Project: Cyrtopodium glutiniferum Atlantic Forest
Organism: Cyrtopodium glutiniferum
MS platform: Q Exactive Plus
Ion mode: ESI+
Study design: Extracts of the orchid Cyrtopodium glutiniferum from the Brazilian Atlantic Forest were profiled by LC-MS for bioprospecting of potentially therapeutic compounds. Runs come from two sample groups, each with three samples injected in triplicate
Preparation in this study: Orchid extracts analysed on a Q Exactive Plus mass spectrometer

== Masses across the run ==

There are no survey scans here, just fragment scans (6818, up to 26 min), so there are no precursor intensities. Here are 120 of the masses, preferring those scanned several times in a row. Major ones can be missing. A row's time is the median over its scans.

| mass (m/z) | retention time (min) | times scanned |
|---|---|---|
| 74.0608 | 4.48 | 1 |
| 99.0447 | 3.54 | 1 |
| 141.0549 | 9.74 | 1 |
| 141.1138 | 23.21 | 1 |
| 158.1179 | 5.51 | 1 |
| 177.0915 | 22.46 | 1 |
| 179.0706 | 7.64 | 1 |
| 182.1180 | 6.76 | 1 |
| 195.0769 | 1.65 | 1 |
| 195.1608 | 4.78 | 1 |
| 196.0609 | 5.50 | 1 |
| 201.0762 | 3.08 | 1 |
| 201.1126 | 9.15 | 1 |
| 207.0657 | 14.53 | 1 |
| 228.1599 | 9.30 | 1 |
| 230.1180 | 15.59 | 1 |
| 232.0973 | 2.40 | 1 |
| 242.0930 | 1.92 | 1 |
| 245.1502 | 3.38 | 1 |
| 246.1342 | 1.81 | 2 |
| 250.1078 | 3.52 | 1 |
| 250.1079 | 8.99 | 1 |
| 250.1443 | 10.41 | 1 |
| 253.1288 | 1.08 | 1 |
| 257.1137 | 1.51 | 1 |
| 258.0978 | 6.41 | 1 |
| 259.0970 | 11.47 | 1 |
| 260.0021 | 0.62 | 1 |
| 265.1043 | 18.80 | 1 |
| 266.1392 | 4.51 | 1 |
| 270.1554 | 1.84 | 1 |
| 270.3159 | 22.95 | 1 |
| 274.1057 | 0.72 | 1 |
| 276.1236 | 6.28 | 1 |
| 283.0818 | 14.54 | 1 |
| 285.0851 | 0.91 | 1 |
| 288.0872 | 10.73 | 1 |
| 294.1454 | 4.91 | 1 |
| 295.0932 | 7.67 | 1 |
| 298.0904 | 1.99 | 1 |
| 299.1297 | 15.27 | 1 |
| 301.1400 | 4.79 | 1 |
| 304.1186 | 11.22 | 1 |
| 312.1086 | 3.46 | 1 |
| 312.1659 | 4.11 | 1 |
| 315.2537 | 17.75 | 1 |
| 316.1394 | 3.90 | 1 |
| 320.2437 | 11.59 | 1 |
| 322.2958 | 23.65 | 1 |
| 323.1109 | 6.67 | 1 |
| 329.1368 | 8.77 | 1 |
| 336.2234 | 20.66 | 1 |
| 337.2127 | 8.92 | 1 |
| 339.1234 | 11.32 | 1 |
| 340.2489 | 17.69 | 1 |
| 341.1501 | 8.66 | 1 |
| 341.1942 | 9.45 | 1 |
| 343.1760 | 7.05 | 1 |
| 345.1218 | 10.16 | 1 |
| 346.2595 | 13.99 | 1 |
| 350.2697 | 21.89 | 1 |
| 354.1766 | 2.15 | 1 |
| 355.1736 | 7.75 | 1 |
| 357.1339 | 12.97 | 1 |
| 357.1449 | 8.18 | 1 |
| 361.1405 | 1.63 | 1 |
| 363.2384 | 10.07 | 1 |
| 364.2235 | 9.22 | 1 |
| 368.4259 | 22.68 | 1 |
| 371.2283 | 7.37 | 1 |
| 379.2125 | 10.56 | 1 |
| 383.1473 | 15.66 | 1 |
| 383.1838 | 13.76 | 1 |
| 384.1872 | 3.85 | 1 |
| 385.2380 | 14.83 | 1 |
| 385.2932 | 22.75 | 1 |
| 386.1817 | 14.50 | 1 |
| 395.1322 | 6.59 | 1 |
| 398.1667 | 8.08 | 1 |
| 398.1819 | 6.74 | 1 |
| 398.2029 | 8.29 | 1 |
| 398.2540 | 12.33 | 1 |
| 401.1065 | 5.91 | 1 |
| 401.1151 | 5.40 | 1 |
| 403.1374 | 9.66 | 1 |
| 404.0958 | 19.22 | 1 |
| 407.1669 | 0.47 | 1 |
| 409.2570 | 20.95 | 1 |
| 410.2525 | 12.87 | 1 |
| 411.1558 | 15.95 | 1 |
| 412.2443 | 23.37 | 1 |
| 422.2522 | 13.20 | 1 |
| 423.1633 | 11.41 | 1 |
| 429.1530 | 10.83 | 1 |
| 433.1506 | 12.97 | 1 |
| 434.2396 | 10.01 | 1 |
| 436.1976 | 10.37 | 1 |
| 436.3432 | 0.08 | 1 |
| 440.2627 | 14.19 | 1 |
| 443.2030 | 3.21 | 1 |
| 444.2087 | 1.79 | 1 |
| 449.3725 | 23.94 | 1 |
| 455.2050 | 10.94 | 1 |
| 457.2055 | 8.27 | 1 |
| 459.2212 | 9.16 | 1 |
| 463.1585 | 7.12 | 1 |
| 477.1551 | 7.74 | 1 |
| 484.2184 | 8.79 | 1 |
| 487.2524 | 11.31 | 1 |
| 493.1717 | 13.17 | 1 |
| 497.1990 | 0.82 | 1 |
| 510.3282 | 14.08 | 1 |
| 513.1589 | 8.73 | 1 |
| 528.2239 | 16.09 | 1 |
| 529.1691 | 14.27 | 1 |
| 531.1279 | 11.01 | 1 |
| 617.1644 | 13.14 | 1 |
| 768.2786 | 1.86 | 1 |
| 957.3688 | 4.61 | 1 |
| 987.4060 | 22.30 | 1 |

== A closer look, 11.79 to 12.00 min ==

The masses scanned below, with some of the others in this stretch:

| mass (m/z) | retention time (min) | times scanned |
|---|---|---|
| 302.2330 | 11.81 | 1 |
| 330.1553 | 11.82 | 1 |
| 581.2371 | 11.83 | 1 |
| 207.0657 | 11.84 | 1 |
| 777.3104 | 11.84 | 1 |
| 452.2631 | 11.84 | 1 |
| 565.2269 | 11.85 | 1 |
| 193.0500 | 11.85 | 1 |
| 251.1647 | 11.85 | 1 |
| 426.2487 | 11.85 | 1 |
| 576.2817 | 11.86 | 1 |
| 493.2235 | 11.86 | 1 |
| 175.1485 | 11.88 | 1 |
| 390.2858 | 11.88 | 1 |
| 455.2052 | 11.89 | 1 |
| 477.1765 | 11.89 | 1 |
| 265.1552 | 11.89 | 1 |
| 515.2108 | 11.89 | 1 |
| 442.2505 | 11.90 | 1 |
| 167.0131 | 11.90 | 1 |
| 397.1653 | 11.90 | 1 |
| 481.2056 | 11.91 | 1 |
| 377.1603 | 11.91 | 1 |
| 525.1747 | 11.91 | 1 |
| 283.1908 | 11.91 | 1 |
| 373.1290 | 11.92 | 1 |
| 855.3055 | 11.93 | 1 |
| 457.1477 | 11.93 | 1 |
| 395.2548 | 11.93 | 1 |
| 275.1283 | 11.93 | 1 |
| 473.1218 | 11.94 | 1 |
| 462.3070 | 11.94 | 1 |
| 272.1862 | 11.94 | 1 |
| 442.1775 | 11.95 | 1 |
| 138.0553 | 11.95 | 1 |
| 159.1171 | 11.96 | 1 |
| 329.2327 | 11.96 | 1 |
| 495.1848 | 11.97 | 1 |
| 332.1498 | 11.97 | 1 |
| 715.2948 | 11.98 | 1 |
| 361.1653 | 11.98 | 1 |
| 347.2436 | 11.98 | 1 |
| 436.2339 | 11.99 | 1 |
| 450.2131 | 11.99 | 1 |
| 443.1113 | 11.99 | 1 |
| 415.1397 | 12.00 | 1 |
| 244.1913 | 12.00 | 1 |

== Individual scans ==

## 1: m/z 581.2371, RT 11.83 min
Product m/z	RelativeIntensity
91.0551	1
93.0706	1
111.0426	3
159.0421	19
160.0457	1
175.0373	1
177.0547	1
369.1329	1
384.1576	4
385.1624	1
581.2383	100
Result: Tentatively COc1cc(CC(CO)C(CO)Cc2ccc(OC(CO)C(O)c3ccc(O)c(OC)c3)c(OC)c2)ccc1O (C30H38O10, [M+Na]+). Class: Dibenzylbutane lignans.
Chance of each structure for C30H38O10 [M+Na]+:
  COc1cc(CC(CO)C(CO)Cc2ccc(OC(CO)C(O)c3ccc(O)c(OC)c3)c(OC)c2)ccc1O (0.52)
  something else (0.48)
Annotated peaks:
  111.0426 C4H8NaO2+
  159.0421 C8H8NaO2+
  369.1329 C19H22NaO6+
  581.2383 precursor

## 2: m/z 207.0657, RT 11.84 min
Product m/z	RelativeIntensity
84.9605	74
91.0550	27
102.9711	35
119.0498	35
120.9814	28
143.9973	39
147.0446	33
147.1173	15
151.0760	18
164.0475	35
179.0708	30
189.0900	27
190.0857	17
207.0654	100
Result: Ion formula C11H11O4+; adduct and structure open.
Annotated peaks:
  91.0550 C7H7+
  119.0498 C8H7O+ (loss of C3H4O3)
  147.0446 C9H7O2+ (loss of C2H4O2)
  151.0760 C9H11O2+ (loss of C2O2)
  164.0475 C9H8O3+•
  179.0708 C10H11O3+ (loss of CO)
  207.0654 precursor

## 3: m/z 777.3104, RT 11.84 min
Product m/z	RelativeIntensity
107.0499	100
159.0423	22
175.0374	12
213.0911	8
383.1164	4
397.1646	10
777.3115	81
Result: Best ion formula, uncertain: C40H50NaO14+.
Chance of each structure for C40H50O14 [M+Na]+:
  COc1cc(C(O)C(CO)Oc2ccc(CC(CO)C(CO)Cc3ccc(OC(CO)C(O)c4ccc(O)c(OC)c4)c(OC)c3)cc2OC)ccc1O (0.06)
  COc1cc(CC(CO)C(CO)Cc2ccc(OC(CO)C(O)c3ccc(OC(CO)C(O)c4ccc(O)c(OC)c4)c(OC)c3)c(OC)c2)ccc1O (in silico) (0.05)
  COc1cc(CC(O)(CO)C(CO)Cc2ccc(O)c(OCOc3ccc(CC(CO)C(O)(CO)Cc4ccc(O)c(OC)c4)cc3OC)c2)ccc1O (0.04)
  something else (0.85)
Annotated peaks:
  107.0499 C7H7O+
  159.0423 C8H8NaO2+
  175.0374 C8H8NaO3+
  397.1646 C21H26NaO6+
  777.3115 precursor

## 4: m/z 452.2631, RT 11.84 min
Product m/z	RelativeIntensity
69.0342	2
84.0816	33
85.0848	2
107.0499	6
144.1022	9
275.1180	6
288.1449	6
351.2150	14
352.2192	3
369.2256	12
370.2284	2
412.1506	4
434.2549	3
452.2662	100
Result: Ion formula C22H39NNaO7+; adduct and structure open. Another ion of the same compound would help confirm this.
Annotated peaks:
  69.0342 C4H5O+
  84.0816 C5H10N+
  107.0499 C7H7O+
  144.1022 C7H14NO2+
  288.1449 C13H22NO6+
  434.2549 C22H37NNaO6+ (loss of H2O)
  452.2662 precursor

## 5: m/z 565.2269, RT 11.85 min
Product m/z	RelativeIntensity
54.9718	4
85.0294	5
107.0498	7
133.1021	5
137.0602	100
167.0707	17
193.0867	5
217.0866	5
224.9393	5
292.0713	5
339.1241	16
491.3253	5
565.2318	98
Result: Best ion formula, uncertain: C26H38NaO12+. A better scan would help confirm this.
Annotated peaks:
  85.0294 C4H5O2+
  107.0498 C7H7O+
  133.1021 C10H13+
  137.0602 C8H9O2+
  167.0707 C9H11O3+
  193.0867 C11H13O3+
  217.0866 C13H13O3+
  565.2318 precursor

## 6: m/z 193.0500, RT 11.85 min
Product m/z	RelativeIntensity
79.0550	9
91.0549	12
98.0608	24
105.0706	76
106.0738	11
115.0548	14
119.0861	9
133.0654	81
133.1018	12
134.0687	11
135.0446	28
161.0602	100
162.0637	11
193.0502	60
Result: Ion formula C10H9O4+; adduct and structure open.
Annotated peaks:
  79.0550 C6H7+
  91.0549 C7H7+
  105.0706 C8H9+ (loss of C2O4)
  115.0548 C9H7+ (loss of CH2O4)
  135.0446 C8H7O2+ (loss of C2H2O2)
  193.0502 precursor

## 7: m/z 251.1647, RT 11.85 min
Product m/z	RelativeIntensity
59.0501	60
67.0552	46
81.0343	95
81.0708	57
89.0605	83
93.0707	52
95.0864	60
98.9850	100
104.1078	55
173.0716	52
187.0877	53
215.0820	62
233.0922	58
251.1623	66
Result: C15H23O3+; most likely C15H22O3 as [M+H]+. No structure assigned.
Annotated peaks:
  59.0501 C3H7O+
  67.0552 C5H7+
  81.0343 C5H5O+
  81.0708 C6H9+
  93.0707 C7H9+
  95.0864 C7H11+

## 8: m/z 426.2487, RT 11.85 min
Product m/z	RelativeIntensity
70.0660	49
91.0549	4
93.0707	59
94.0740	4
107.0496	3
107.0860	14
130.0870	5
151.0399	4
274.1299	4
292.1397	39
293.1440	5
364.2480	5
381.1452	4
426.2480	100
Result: Low-mass fragments fit 130.0870 C6H12NO2+, 107.0860 C8H11+, 107.0496 C7H7O+, 93.0707 C7H9+, 91.0549 C7H7+.

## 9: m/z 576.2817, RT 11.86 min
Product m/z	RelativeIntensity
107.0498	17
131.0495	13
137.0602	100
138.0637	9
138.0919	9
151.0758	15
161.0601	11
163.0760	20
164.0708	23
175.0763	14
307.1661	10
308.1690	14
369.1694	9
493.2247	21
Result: Elutes with scan 1, and together they fit one molecule, C30H38O10, as [M+Na]+ there and [M+NH4]+ here. The ion is then C30H42NO10+.
Annotated peaks:
  107.0498 C7H7O+
  131.0495 C9H7O+
  137.0602 C8H9O2+
  151.0758 C9H11O2+
  161.0601 C10H9O2+
  163.0760 C10H11O2+
  164.0708 C9H10NO2+
  175.0763 C11H11O2+
  493.2247 C29H33O7+

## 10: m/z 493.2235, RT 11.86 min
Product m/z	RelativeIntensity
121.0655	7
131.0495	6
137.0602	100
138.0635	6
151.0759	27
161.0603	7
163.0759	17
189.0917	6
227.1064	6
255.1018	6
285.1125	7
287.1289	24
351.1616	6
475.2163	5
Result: Best ion formula, uncertain: C29H33O7+.
Annotated peaks:
  121.0655 C8H9O+
  131.0495 C9H7O+
  137.0602 C8H9O2+
  151.0759 C9H11O2+
  161.0603 C10H9O2+
  163.0759 C10H11O2+
  189.0917 C12H13O2+
  287.1289 C17H19O4+
  351.1616 C22H23O4+

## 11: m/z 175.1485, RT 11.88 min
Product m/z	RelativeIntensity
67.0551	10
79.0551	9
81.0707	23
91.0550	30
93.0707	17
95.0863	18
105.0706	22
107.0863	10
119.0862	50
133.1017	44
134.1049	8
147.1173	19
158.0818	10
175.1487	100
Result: Ion formula C13H19+; adduct and structure open.
Annotated peaks:
  67.0551 C5H7+
  79.0551 C6H7+ (loss of C7H12)
  81.0707 C6H9+ (loss of C7H10)
  91.0550 C7H7+ (loss of C6H12)
  93.0707 C7H9+ (loss of C6H10)
  95.0863 C7H11+ (loss of C6H8)
  105.0706 C8H9+ (loss of C5H10)
  107.0863 C8H11+ (loss of C5H8)
  119.0862 C9H11+ (loss of C4H8)
  133.1017 C10H13+ (loss of C3H6)
  147.1173 C11H15+ (loss of C2H4)
  175.1487 precursor

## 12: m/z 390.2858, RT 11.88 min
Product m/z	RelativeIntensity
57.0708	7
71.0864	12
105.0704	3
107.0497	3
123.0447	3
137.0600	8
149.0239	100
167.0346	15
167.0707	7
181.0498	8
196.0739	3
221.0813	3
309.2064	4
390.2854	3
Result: Best ion formula, uncertain: C20H40NO6+. The call may need more than this one scan.
Annotated peaks:
  57.0708 C4H9+
  71.0864 C5H11+
  137.0600 C8H9O2+
  149.0239 C8H5O3+
  167.0346 C8H7O4+
  167.0707 C9H11O3+
  181.0498 C9H9O4+
  390.2854 precursor

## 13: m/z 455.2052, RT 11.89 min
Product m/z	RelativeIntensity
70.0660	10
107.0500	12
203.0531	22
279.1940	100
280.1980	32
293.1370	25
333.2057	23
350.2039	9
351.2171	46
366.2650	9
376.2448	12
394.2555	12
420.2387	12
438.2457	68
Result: Low-mass fragments fit 107.0500 C7H7O+.

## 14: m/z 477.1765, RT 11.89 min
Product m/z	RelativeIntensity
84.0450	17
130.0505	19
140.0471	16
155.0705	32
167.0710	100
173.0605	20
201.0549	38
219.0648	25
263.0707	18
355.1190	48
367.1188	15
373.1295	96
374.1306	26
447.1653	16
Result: C24H29O10+; most likely C24H28O10 as [M+H]+. No structure assigned.
Chance of each structure for C24H28O10 [M+H]+:
  COc1cc(C2Oc3c(OC)cc(C=CC(=O)O)cc3C2CO)cc(OC)c1OC(CO)CO (in silico) (0.13)
  something else (0.87)
Annotated peaks:
  140.0471 C7H8O3+•
  155.0705 C8H11O3+
  167.0710 C9H11O3+
  173.0605 C11H9O2+
  201.0549 C12H9O3+
  355.1190 C20H19O6+
  367.1188 C21H19O6+
  373.1295 C20H21O7+

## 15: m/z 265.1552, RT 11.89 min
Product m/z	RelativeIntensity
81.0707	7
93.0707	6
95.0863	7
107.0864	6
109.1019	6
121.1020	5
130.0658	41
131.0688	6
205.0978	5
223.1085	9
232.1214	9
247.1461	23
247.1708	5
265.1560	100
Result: Ion formula C14H21N2O3+; adduct and structure open.
Annotated peaks:
  81.0707 C6H9+
  93.0707 C7H9+
  95.0863 C7H11+
  107.0864 C8H11+
  109.1019 C8H13+
  121.1020 C9H13+
  130.0658 C9H8N+
  205.0978 C11H13N2O2+ (loss of C3H8O)
  223.1085 C11H15N2O3+ (loss of C3H6)
  232.1214 C13H16N2O2+•
  247.1461 C14H19N2O2+ (loss of H2O)
  265.1560 precursor

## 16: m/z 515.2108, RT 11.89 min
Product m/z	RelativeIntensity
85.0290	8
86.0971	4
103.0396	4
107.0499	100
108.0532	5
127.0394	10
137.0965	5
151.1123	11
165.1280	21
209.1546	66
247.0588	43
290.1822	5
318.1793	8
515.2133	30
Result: C22H36NaO12+; most likely C22H36O12 as [M+Na]+. No structure assigned. A better scan would help confirm this.
Annotated peaks:
  85.0290 C4H5O2+
  103.0396 C4H7O3+
  107.0499 C7H7O+
  127.0394 C6H7O3+
  137.0965 C9H13O+
  151.1123 C10H15O+
  165.1280 C11H17O+
  209.1546 C13H21O2+
  247.0588 C11H12NaO5+
  515.2133 precursor

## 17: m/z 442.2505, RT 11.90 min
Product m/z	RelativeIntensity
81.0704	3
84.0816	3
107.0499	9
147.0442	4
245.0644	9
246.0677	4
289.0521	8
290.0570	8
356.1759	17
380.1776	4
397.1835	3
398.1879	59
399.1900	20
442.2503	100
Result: Low-mass fragments fit 107.0499 C7H7O+, 84.0816 C5H10N+, 81.0704 C6H9+.

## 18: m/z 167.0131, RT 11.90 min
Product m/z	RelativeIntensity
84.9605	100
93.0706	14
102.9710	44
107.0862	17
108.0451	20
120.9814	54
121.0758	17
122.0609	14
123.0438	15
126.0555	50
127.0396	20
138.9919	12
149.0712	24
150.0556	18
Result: Unassigned.

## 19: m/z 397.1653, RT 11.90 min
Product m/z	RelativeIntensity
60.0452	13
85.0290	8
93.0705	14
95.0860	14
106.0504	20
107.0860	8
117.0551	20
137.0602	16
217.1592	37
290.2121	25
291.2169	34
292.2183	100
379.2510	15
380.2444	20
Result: Low-mass fragments fit 117.0551 C5H9O3+, 107.0860 C8H11+, 106.0504 C3H8NO3+, 95.0860 C7H11+, 93.0705 C7H9+, 85.0290 C4H5O2+, 60.0452 C2H6NO+.

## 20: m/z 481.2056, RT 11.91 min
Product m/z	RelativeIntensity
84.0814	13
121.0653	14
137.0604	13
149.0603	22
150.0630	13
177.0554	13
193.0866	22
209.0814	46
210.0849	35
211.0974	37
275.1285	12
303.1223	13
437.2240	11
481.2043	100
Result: Low-mass fragments fit 137.0604 C8H9O2+, 121.0653 C8H9O+, 84.0814 C5H10N+.

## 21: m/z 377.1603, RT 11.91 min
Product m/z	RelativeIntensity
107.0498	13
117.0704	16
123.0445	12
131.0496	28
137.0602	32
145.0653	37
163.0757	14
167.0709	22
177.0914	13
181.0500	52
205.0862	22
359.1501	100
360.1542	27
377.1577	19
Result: C20H25O7+; most likely C20H24O7 as [M+H]+. No structure assigned.
Annotated peaks:
  107.0498 C7H7O+
  117.0704 C9H9+
  123.0445 C7H7O2+
  131.0496 C9H7O+
  137.0602 C8H9O2+
  145.0653 C10H9O+
  163.0757 C10H11O2+
  167.0709 C9H11O3+
  177.0914 C11H13O2+
  181.0500 C9H9O4+
  205.0862 C12H13O3+
  359.1501 C20H23O6+ (loss of H2O)
  377.1577 precursor

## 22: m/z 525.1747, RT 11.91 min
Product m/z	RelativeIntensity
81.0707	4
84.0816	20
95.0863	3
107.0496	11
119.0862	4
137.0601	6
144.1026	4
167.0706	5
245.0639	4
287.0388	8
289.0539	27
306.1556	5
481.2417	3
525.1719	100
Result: Low-mass fragments fit 144.1026 C7H14NO2+, 119.0862 C9H11+, 107.0496 C7H7O+, 95.0863 C7H11+, 84.0816 C5H10N+, 81.0707 C6H9+.

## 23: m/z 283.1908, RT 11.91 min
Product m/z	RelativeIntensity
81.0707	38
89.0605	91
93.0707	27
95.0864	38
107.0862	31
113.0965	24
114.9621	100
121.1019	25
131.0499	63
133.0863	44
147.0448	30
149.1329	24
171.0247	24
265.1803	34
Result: Losses from the precursor: H2O to 265.1803. Low-mass fragments fit 149.1329 C11H17+, 133.0863 C6H13O3+, 121.1019 C9H13+, 113.0965 C7H13O+, 107.0862 C8H11+, 95.0864 C7H11+, 93.0707 C7H9+, 89.0605 C4H9O2+, 81.0707 C6H9+.

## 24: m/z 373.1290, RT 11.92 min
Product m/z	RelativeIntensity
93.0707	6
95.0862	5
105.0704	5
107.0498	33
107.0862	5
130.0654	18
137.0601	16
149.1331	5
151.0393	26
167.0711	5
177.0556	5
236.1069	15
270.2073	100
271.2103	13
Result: C20H21O7+; most likely C20H20O7 as [M+H]+. No structure assigned. Much of the strong signal is not assigned to this ion.

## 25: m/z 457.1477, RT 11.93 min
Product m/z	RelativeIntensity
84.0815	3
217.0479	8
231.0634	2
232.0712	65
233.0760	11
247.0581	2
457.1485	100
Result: C22H26NaO9+; most likely C22H26O9 as [M+Na]+. No structure assigned.
Annotated peaks:
  217.0479 C10H10NaO4+
  232.0712 C11H13NaO4+•
  457.1485 precursor

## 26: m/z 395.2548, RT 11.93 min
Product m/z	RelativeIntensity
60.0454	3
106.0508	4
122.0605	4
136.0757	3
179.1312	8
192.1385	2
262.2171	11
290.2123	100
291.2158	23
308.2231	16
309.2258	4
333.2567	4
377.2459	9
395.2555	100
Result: C21H35N2O5+; most likely C21H34N2O5 as [M+H]+. No structure assigned. Class: Carboxylic acids and derivatives.
Annotated peaks:
  106.0508 C3H8NO3+
  262.2171 C17H28NO+
  290.2123 C18H28NO2+
  308.2231 C18H30NO3+ (loss of C3H5NO2)
  377.2459 C21H33N2O4+ (loss of H2O)
  395.2555 precursor

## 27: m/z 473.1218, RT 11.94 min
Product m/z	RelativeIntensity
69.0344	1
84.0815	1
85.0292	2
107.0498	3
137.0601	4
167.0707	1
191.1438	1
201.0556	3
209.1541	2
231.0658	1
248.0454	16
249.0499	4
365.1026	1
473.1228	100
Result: Appears at about the same time as scan 25, and together they fit one molecule, C22H26O9, as [M+Na]+ there and [M+K]+ here. From this scan alone: Low-mass fragments fit 107.0498 C7H7O+, 85.0292 C4H5O2+, 84.0815 C5H10N+.

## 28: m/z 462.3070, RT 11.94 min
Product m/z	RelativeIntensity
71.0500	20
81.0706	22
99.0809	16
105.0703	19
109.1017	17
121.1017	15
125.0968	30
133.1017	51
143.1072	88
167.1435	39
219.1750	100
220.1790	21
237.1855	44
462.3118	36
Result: Best ion formula, uncertain: C23H44NO8+. The call may need more than this one scan.
Annotated peaks:
  71.0500 C4H7O+
  81.0706 C6H9+
  99.0809 C6H11O+
  105.0703 C8H9+
  109.1017 C8H13+
  121.1017 C9H13+
  125.0968 C8H13O+
  133.1017 C10H13+
  143.1072 C8H15O2+
  167.1435 C11H19O+
  219.1750 C15H23O+
  237.1855 C15H25O2+
  462.3118 precursor

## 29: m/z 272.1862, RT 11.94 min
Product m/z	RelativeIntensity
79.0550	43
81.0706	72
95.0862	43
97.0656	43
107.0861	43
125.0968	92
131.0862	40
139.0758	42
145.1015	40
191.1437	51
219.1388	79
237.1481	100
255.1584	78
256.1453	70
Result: C14H26NO4+; most likely C14H22O4 as [M+NH4]+. No structure assigned.
Annotated peaks:
  79.0550 C6H7+
  81.0706 C6H9+
  95.0862 C7H11+
  97.0656 C6H9O+
  107.0861 C8H11+
  125.0968 C8H13O+
  131.0862 C10H11+
  139.0758 C8H11O2+
  145.1015 C11H13+
  191.1437 C13H19O+
  219.1388 C14H19O2+ (loss of 2 H2O + NH3)

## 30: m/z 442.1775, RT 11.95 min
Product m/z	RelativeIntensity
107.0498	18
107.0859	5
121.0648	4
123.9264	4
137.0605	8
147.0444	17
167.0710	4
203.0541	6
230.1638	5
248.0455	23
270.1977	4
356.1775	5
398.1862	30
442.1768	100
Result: Best ion formula, uncertain: C26H24N3O4+. A better scan would help confirm this.

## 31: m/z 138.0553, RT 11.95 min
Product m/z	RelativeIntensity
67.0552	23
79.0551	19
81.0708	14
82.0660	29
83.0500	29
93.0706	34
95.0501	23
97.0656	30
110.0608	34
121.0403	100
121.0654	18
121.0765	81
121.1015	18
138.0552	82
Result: Losses from the precursor: CO to 110.0608, HNCO to 95.0501. Low-mass fragments fit 110.0608 C6H8NO+, 95.0501 C6H7O+, 83.0500 C5H7O+, 82.0660 C5H8N+, 79.0551 C6H7+.

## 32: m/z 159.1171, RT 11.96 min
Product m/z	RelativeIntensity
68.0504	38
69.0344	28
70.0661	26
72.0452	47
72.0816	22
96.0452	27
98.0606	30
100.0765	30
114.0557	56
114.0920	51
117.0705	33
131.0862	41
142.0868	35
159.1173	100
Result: Losses from the precursor: C2H4 to 131.0862, C3H6 to 117.0705. Low-mass fragments fit 131.0862 C10H11+, 117.0705 C9H9+.

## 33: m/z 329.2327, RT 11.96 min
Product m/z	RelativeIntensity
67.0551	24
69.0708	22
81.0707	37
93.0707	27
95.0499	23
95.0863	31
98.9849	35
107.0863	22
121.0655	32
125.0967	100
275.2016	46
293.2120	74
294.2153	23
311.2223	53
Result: A weak lead: FA 18:2;O3, C18H32O5, [M+H]+.
Annotated peaks:
  67.0551 C5H7+
  69.0708 C5H9+
  81.0707 C6H9+
  93.0707 C7H9+
  95.0499 C6H7O+
  95.0863 C7H11+
  107.0863 C8H11+
  121.0655 C8H9O+
  125.0967 C8H13O+
  275.2016 C18H27O2+ (loss of 3 H2O)
  293.2120 C18H29O3+ (loss of 2 H2O)

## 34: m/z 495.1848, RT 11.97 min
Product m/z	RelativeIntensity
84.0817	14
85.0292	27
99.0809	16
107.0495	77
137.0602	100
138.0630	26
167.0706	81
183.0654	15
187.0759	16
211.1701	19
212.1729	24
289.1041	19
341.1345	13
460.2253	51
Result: Low-mass fragments fit 107.0495 C7H7O+, 99.0809 C6H11O+, 85.0292 C4H5O2+, 84.0817 C5H10N+.

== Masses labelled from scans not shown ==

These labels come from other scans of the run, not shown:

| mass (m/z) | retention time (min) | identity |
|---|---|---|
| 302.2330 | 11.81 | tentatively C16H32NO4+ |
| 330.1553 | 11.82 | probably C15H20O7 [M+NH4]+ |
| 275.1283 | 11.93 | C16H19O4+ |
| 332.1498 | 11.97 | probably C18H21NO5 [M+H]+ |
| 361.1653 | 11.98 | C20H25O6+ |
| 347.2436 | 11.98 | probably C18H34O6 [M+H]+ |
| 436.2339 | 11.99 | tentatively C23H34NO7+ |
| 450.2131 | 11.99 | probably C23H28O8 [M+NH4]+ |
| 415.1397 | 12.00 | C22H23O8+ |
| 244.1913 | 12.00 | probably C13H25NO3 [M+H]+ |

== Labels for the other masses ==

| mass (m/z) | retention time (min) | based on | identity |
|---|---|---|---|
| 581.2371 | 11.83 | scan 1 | tentatively COc1cc(CC(CO)C(CO)Cc2ccc(OC(CO)C(O)c3ccc(O)c(OC)c3)c(OC)c2)ccc1O, C30H38O10 [M+Na]+ |
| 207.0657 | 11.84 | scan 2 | C11H11O4+ |
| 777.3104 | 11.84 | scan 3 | tentatively C40H50NaO14+ |
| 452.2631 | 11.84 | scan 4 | probably C22H39NNaO7+ |
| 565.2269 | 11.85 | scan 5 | tentatively C26H38NaO12+ |
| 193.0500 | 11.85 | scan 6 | C10H9O4+ |
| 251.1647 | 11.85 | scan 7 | probably C15H22O3 [M+H]+ |
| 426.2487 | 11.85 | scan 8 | unassigned |
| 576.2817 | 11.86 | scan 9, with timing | probably [M+NH4]+ of the molecule that gives 581.2371 (C30H38O10) |
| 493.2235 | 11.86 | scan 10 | tentatively C29H33O7+ |
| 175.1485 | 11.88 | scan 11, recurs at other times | C13H19+ (perhaps background, or a peak's tail) |
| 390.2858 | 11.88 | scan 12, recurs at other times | tentatively C20H40NO6+ (perhaps background, or a peak's tail) |
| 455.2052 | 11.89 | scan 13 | unassigned |
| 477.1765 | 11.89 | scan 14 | probably C24H28O10 [M+H]+ |
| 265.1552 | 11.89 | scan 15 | C14H21N2O3+ |
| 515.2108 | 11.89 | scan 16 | probably C22H36O12 [M+Na]+ |
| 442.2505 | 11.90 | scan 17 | unassigned |
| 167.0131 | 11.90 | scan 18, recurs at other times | unassigned (perhaps background, or a peak's tail) |
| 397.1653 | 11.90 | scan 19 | unassigned |
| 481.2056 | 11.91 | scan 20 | unassigned |
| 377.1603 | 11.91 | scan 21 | probably C20H24O7 [M+H]+ |
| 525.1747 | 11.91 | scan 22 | unassigned |
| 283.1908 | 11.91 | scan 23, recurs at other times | unassigned (perhaps background, or a peak's tail) |
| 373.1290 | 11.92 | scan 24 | probably C20H20O7 [M+H]+ (the spectrum may be mixed) |
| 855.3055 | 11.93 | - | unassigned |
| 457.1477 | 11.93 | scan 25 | probably C22H26O9 [M+Na]+ |
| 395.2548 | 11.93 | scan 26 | probably C21H34N2O5 [M+H]+ |
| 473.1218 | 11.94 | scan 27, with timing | probably [M+K]+ of the molecule that gives 457.1477 (C22H26O9) |
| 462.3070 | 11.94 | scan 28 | tentatively C23H44NO8+ |
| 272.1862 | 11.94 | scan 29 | probably C14H22O4 [M+NH4]+ |
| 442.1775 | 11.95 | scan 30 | tentatively C26H24N3O4+ |
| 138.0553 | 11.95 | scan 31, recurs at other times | unassigned (perhaps background, or a peak's tail) |
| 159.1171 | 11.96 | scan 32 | unassigned |
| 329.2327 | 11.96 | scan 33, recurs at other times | tentatively FA 18:2;O3, C18H32O5 [M+H]+ (perhaps background, or a peak's tail) |
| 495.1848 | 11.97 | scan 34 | unassigned |
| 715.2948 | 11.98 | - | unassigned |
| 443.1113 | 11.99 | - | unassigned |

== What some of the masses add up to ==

- At 11.83 min, 2 masses probably come from one molecule, tentatively COc1cc(CC(CO)C(CO)Cc2ccc(OC(CO)C(O)c3ccc(O)c(OC)c3)c(OC)c2)ccc1O (C30H38O10): 581.2371 [M+Na]+ and 576.2817 [M+NH4]+.
- At 11.93 min, 2 masses probably come from one molecule, C22H26O9: 457.1477 [M+Na]+ and 473.1218 [M+K]+.